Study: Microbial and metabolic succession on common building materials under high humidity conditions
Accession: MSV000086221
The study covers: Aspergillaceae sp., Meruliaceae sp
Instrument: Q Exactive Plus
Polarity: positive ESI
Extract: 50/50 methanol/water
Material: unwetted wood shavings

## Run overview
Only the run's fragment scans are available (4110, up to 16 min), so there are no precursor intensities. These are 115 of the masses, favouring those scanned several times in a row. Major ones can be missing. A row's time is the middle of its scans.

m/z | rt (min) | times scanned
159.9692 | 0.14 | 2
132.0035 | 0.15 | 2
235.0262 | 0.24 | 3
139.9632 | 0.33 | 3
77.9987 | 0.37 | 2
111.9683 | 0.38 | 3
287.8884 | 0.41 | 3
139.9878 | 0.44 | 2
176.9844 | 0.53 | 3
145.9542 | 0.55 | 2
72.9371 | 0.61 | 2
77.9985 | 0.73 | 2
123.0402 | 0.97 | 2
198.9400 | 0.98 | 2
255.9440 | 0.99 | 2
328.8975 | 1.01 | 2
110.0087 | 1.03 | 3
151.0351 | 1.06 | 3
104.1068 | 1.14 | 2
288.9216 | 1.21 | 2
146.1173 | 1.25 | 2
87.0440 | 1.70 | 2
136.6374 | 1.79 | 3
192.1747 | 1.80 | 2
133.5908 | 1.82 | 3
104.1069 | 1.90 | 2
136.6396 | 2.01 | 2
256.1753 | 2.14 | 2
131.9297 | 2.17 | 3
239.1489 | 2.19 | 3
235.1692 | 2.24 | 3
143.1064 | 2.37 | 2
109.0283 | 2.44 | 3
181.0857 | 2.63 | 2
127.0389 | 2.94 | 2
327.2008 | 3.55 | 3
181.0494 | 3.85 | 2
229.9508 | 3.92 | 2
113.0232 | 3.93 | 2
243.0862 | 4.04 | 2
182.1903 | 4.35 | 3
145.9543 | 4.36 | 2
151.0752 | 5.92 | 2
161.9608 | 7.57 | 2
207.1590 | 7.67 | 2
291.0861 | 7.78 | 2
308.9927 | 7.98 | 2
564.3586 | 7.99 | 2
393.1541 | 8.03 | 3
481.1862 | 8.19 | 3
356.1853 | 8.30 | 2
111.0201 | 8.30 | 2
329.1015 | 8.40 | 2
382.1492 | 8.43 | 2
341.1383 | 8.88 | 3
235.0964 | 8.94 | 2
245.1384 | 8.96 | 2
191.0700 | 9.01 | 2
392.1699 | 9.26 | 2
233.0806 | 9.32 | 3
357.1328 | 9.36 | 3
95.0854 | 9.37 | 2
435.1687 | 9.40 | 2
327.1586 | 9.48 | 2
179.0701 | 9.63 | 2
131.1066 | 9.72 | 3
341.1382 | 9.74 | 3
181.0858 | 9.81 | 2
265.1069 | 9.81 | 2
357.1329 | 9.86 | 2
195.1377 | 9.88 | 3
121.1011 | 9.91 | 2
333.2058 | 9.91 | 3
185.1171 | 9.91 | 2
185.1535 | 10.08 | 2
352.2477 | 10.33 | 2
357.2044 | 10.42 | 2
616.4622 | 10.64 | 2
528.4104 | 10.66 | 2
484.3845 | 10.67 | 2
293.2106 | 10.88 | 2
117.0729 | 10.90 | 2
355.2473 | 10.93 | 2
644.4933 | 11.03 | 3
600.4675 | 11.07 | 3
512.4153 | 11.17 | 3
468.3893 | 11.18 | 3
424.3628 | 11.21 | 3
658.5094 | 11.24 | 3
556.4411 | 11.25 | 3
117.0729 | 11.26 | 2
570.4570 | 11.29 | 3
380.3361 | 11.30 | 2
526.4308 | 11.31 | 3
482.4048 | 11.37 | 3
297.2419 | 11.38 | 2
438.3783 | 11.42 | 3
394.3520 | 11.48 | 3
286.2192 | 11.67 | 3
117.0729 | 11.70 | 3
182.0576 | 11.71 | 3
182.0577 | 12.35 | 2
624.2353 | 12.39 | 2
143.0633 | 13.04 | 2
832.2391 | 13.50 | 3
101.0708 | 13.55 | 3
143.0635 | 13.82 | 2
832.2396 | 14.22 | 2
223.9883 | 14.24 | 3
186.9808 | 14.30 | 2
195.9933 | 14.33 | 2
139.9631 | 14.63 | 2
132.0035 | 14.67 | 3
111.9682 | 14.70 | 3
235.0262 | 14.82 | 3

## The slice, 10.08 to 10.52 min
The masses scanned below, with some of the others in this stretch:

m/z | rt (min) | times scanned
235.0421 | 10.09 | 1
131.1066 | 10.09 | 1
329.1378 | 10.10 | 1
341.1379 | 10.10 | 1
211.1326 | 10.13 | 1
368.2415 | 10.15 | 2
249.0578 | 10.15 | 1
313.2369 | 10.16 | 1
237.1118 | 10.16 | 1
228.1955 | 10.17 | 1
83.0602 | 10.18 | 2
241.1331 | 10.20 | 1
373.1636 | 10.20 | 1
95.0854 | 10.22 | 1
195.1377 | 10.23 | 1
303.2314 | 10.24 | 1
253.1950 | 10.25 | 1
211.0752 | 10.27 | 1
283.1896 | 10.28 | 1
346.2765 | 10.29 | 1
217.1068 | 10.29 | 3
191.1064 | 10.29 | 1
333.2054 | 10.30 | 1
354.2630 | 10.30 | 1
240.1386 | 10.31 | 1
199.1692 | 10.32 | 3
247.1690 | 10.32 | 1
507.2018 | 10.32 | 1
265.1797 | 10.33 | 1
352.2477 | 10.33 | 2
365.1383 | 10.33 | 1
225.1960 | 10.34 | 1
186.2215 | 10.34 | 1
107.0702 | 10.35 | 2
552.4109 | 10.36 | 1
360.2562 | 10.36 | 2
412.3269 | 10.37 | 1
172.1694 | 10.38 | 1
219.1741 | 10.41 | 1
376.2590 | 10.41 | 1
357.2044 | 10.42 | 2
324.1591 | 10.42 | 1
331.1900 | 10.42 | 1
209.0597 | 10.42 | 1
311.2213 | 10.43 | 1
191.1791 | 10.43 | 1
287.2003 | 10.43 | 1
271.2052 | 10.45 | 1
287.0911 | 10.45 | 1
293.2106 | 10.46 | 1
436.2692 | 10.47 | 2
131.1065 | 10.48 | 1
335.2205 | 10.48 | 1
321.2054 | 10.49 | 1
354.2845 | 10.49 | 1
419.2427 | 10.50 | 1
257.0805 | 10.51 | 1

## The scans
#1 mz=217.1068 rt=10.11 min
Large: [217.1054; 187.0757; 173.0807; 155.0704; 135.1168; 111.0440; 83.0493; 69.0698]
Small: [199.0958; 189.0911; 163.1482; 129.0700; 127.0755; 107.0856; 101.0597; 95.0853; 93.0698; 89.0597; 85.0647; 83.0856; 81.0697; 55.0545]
Tentatively Lactone G (AA-DEG), O=C1CCCCC(=O)OCCOCCO1 or a related isomer (C10H16O5, [M+H]+).
Possible structures (probability): Lactone G (AA-DEG), O=C1CCCCC(=O)OCCOCCO1 as [M+H]+: 46% | bis(2-hydroxyethyl) hexanedioate, O=C(CCCCC(=O)OCCO)OCCO as [M+H-H2O]+: 7% | 6-[2-(2-hydroxyethoxy)ethoxy]-6-oxohexanoic acid, O=C(O)CCCCC(=O)OCCOCCO as [M+H-H2O]+: 6% | something else: 41%

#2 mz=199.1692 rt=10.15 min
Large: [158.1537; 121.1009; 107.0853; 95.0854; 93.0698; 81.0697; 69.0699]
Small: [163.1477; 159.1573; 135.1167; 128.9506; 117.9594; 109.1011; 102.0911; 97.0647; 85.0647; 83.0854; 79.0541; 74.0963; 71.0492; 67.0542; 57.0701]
Likely formula C12H22O2 ([M+H]+, ion C12H23O2+). Much of the strong signal is not assigned to this ion.

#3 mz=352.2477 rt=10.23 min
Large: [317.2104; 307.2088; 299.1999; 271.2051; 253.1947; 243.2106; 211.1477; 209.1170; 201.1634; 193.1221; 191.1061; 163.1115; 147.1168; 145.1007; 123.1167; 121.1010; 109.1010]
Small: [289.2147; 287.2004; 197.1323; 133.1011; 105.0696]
Likely formula C20H30O4 ([M+NH4]+, ion C20H34NO4+).

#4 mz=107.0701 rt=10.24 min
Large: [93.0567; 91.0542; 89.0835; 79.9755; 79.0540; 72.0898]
Composition C4H11O3+; not identified further. This scan alone may not settle the call. Much of the strong signal is not assigned to this ion.

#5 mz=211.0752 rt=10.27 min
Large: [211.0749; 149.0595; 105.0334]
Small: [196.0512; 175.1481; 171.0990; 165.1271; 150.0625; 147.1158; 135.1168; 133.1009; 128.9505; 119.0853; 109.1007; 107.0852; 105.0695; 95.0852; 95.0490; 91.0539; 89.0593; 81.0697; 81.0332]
Composition C14H11O2+; not identified further.

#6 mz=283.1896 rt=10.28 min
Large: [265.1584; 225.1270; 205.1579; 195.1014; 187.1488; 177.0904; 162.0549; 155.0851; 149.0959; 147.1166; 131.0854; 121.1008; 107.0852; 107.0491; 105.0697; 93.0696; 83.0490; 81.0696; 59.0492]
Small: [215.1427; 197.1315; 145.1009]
Likely formula C16H26O4 ([M+H]+, ion C16H27O4+).

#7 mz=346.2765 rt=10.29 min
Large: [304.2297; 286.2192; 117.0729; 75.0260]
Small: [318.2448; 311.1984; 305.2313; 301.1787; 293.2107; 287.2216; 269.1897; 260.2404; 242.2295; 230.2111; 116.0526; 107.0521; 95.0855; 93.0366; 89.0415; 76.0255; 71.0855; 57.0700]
Neutral losses: C3H6 to 304.2297. Tentative composition C19H40NO2S+. Another ion of the same compound would help confirm this.

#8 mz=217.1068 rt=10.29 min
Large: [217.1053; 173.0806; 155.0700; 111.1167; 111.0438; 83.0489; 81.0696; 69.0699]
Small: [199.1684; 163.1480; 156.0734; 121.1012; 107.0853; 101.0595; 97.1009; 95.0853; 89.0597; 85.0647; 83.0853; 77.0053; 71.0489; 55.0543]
Tentatively Lactone G (AA-DEG), O=C1CCCCC(=O)OCCOCCO1 or a related isomer (C10H16O5, [M+H]+).
Possible structures (probability): Lactone G (AA-DEG), O=C1CCCCC(=O)OCCOCCO1 as [M+H]+: 45% | bis(2-hydroxyethyl) hexanedioate, O=C(CCCCC(=O)OCCO)OCCO as [M+H-H2O]+: 7% | 6-[2-(2-hydroxyethoxy)ethoxy]-6-oxohexanoic acid, O=C(O)CCCCC(=O)OCCOCCO as [M+H-H2O]+: 6% | something else: 42%

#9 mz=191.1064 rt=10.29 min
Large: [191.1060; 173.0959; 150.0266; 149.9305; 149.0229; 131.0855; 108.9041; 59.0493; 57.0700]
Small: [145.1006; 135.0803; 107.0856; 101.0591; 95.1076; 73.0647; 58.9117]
Composition C12H15O2+; not identified further.

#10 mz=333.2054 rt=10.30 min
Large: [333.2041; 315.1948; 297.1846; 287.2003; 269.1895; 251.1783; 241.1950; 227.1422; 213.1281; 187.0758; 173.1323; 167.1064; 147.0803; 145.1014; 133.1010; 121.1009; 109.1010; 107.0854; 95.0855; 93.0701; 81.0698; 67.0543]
Composition C20H29O4+; not identified further.

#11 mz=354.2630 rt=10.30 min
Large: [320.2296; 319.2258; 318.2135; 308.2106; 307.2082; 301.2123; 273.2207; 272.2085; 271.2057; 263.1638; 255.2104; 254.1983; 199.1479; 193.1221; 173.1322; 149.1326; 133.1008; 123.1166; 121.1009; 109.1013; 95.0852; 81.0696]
Likely formula C20H32O4 ([M+NH4]+, ion C20H36NO4+).

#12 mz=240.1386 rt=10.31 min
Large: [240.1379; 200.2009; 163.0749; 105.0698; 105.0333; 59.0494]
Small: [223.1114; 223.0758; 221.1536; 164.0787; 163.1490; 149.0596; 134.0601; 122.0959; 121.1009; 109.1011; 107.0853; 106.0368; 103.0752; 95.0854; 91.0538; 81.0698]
Tentative composition C16H18NO+.

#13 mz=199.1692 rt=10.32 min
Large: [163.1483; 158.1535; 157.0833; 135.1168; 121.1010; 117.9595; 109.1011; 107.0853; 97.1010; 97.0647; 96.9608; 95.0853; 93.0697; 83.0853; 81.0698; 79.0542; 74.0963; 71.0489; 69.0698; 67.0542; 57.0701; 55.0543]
Likely formula C12H22O2 ([M+H]+, ion C12H23O2+).

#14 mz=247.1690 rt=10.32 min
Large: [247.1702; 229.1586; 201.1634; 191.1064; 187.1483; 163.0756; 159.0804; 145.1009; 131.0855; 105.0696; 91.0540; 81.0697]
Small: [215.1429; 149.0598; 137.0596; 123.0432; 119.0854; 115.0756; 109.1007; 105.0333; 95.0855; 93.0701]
Composition C16H23O2+; not identified further.

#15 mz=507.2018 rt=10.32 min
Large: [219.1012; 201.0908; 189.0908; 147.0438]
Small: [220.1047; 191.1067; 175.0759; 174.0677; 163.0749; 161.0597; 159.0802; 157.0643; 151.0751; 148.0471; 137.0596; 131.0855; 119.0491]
[M+H]+ of Lariciresinol p-coumarate (C29H30O8); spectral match. COc1cc(CC2COC(c3ccc(O)c(OC)c3)C2COC(=O)C=Cc2ccc(O)cc2)ccc1O No standard was run, so an isomer is possible. (Lignans, neolignans and related compounds / Furanoid lignans)

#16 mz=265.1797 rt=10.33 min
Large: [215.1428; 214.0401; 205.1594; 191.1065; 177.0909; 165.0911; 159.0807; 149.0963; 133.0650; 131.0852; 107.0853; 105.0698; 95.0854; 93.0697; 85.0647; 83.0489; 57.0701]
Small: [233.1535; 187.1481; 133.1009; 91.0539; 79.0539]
Composition C16H25O3+; not identified further. Class: Prenol lipids.

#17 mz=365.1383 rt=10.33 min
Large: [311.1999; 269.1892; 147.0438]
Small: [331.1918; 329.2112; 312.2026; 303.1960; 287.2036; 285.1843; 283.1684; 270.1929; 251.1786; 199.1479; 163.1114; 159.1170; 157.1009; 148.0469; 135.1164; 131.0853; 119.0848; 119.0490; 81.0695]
Likely formula C22H20O5 ([M+H]+, ion C22H21O5+).

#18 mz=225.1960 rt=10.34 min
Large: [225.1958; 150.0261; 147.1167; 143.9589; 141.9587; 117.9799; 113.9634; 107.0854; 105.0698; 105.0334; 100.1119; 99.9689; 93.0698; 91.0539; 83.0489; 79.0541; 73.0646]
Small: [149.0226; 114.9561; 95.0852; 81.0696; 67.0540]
Tentative composition C13H25N2O+.
Possible structures for C13H24N2O [M+H]+ (probability): Dicyclohexylurea, O=C(NC1CCCCC1)NC1CCCCC1: 34% | something else: 66%

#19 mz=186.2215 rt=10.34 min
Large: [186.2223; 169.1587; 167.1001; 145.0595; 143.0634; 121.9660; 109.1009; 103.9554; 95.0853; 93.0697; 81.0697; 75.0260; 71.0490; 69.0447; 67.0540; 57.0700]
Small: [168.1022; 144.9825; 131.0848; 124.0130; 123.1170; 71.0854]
Tentative composition C12H28N+. This scan alone may not settle the call. Much of the strong signal is not assigned to this ion.

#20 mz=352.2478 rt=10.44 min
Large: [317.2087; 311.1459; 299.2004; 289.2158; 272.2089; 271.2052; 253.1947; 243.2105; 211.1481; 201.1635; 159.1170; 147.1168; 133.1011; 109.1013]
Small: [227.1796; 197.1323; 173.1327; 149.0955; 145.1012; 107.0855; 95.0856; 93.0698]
Likely formula C20H30O4 ([M+NH4]+, ion C20H34NO4+).
Possible structures for C20H30O4 [M+NH4]+ (probability): CC12CCC3(C1)C(=O)CC1C(C)(C(=O)O)CCCC1(C)C3C(O)C2: 6% | CC12CCOC1C1C(=O)CC3C(C)(C(=O)O)CCCC3(C)C1CC2: 5% | something else: 89%

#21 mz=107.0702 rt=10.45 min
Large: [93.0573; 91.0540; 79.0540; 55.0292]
Composition C4H11O3+; not identified further. This scan alone may not settle the call. Much of the strong signal is not assigned to this ion.

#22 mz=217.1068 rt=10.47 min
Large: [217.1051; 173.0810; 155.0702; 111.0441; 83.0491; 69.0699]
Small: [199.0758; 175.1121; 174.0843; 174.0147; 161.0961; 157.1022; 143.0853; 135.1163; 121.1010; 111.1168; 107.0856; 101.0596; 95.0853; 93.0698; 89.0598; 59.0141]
By mass alone: 155.0702 C8H11O3+, 111.0441 C6H7O2+, 107.0856 C8H11+, 69.0699 C5H9+. Tentative formulas, best first: C10H17O5+, score 0.62. If right, neutral C10H16O5, [M+H]+. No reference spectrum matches.

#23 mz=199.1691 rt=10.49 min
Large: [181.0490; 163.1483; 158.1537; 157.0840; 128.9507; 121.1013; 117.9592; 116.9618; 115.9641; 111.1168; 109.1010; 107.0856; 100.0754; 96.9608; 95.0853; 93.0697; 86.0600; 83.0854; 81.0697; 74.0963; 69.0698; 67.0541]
Neutral losses: 2 H2O to 163.1483. Likely formula C12H22O2 ([M+H]+, ion C12H23O2+).

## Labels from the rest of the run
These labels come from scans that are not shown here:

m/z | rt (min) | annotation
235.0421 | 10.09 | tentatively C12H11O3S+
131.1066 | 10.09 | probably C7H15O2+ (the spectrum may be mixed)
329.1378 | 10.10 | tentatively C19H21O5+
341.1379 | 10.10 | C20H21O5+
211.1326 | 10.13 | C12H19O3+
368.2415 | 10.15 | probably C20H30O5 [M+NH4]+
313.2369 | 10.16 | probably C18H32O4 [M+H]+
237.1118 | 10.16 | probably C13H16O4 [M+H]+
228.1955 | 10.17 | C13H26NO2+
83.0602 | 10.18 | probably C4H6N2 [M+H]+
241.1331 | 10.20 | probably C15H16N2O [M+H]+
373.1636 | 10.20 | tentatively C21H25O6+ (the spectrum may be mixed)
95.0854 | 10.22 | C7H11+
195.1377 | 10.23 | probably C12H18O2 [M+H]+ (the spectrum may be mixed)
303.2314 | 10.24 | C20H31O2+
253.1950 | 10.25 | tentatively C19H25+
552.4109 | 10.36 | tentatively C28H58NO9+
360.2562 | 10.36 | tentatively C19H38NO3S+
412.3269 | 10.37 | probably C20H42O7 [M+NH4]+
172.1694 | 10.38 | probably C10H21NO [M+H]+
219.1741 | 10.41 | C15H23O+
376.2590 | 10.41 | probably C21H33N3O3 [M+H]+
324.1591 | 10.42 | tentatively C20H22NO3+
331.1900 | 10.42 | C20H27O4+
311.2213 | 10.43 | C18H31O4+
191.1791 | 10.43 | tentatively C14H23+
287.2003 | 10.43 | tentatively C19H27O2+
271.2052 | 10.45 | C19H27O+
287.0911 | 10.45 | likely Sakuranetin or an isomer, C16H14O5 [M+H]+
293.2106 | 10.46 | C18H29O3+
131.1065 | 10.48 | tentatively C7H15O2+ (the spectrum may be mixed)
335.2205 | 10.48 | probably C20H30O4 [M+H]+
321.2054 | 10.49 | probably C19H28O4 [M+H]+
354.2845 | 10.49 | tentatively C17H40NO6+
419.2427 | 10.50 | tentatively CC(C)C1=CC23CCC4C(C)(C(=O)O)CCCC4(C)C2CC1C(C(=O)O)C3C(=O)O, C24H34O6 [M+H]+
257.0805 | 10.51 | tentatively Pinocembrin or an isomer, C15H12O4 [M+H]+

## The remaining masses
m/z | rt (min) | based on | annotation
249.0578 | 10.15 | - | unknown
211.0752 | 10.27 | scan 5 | probably C14H11O2+
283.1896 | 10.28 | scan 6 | probably C16H26O4 [M+H]+
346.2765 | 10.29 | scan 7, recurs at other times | tentatively C19H40NO2S+ (perhaps background, or a peak's tail)
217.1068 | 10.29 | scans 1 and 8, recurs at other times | tentatively Lactone G (AA-DEG) or an isomer, C10H16O5 [M+H]+, usually a lab contaminant (perhaps background, or a peak's tail)
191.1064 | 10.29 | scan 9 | C12H15O2+
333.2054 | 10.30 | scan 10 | C20H29O4+
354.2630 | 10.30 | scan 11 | probably C20H32O4 [M+NH4]+
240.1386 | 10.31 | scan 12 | tentatively C16H18NO+
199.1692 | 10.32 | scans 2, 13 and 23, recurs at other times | probably C12H22O2 [M+H]+ (the spectrum may be mixed) (perhaps background, or a peak's tail)
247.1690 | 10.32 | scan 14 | C16H23O2+
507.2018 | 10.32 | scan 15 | putatively Lariciresinol p-coumarate, C29H30O8 [M+H]+
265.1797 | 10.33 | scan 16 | C16H25O3+
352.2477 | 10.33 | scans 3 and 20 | probably C20H30O4 [M+NH4]+
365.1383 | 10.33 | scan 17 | probably C22H20O5 [M+H]+
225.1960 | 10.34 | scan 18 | tentatively C13H25N2O+
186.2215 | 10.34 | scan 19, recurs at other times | tentatively C12H28N+ (the spectrum may be mixed) (perhaps background, or a peak's tail)
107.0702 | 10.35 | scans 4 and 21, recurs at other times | probably C4H11O3+ (the spectrum may be mixed) (perhaps background, or a peak's tail)
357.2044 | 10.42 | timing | probably [M+Na]+ of the molecule that gives 352.2477 (C20H30O4)
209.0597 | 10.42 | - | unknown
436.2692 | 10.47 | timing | probably [M+NH4]+ of the molecule that gives 419.2427 (C24H34O6)

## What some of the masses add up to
- At 10.33 min, 2 masses probably come from one molecule, C20H30O4: 352.2477 [M+NH4]+ and 357.2044 [M+Na]+.
- At 10.50 min, 2 masses probably come from one molecule, tentatively CC(C)C1=CC23CCC4C(C)(C(=O)O)CCCC4(C)C2CC1C(C(=O)O)C3C(=O)O (C24H34O6): 419.2427 [M+H]+ and 436.2692 [M+NH4]+.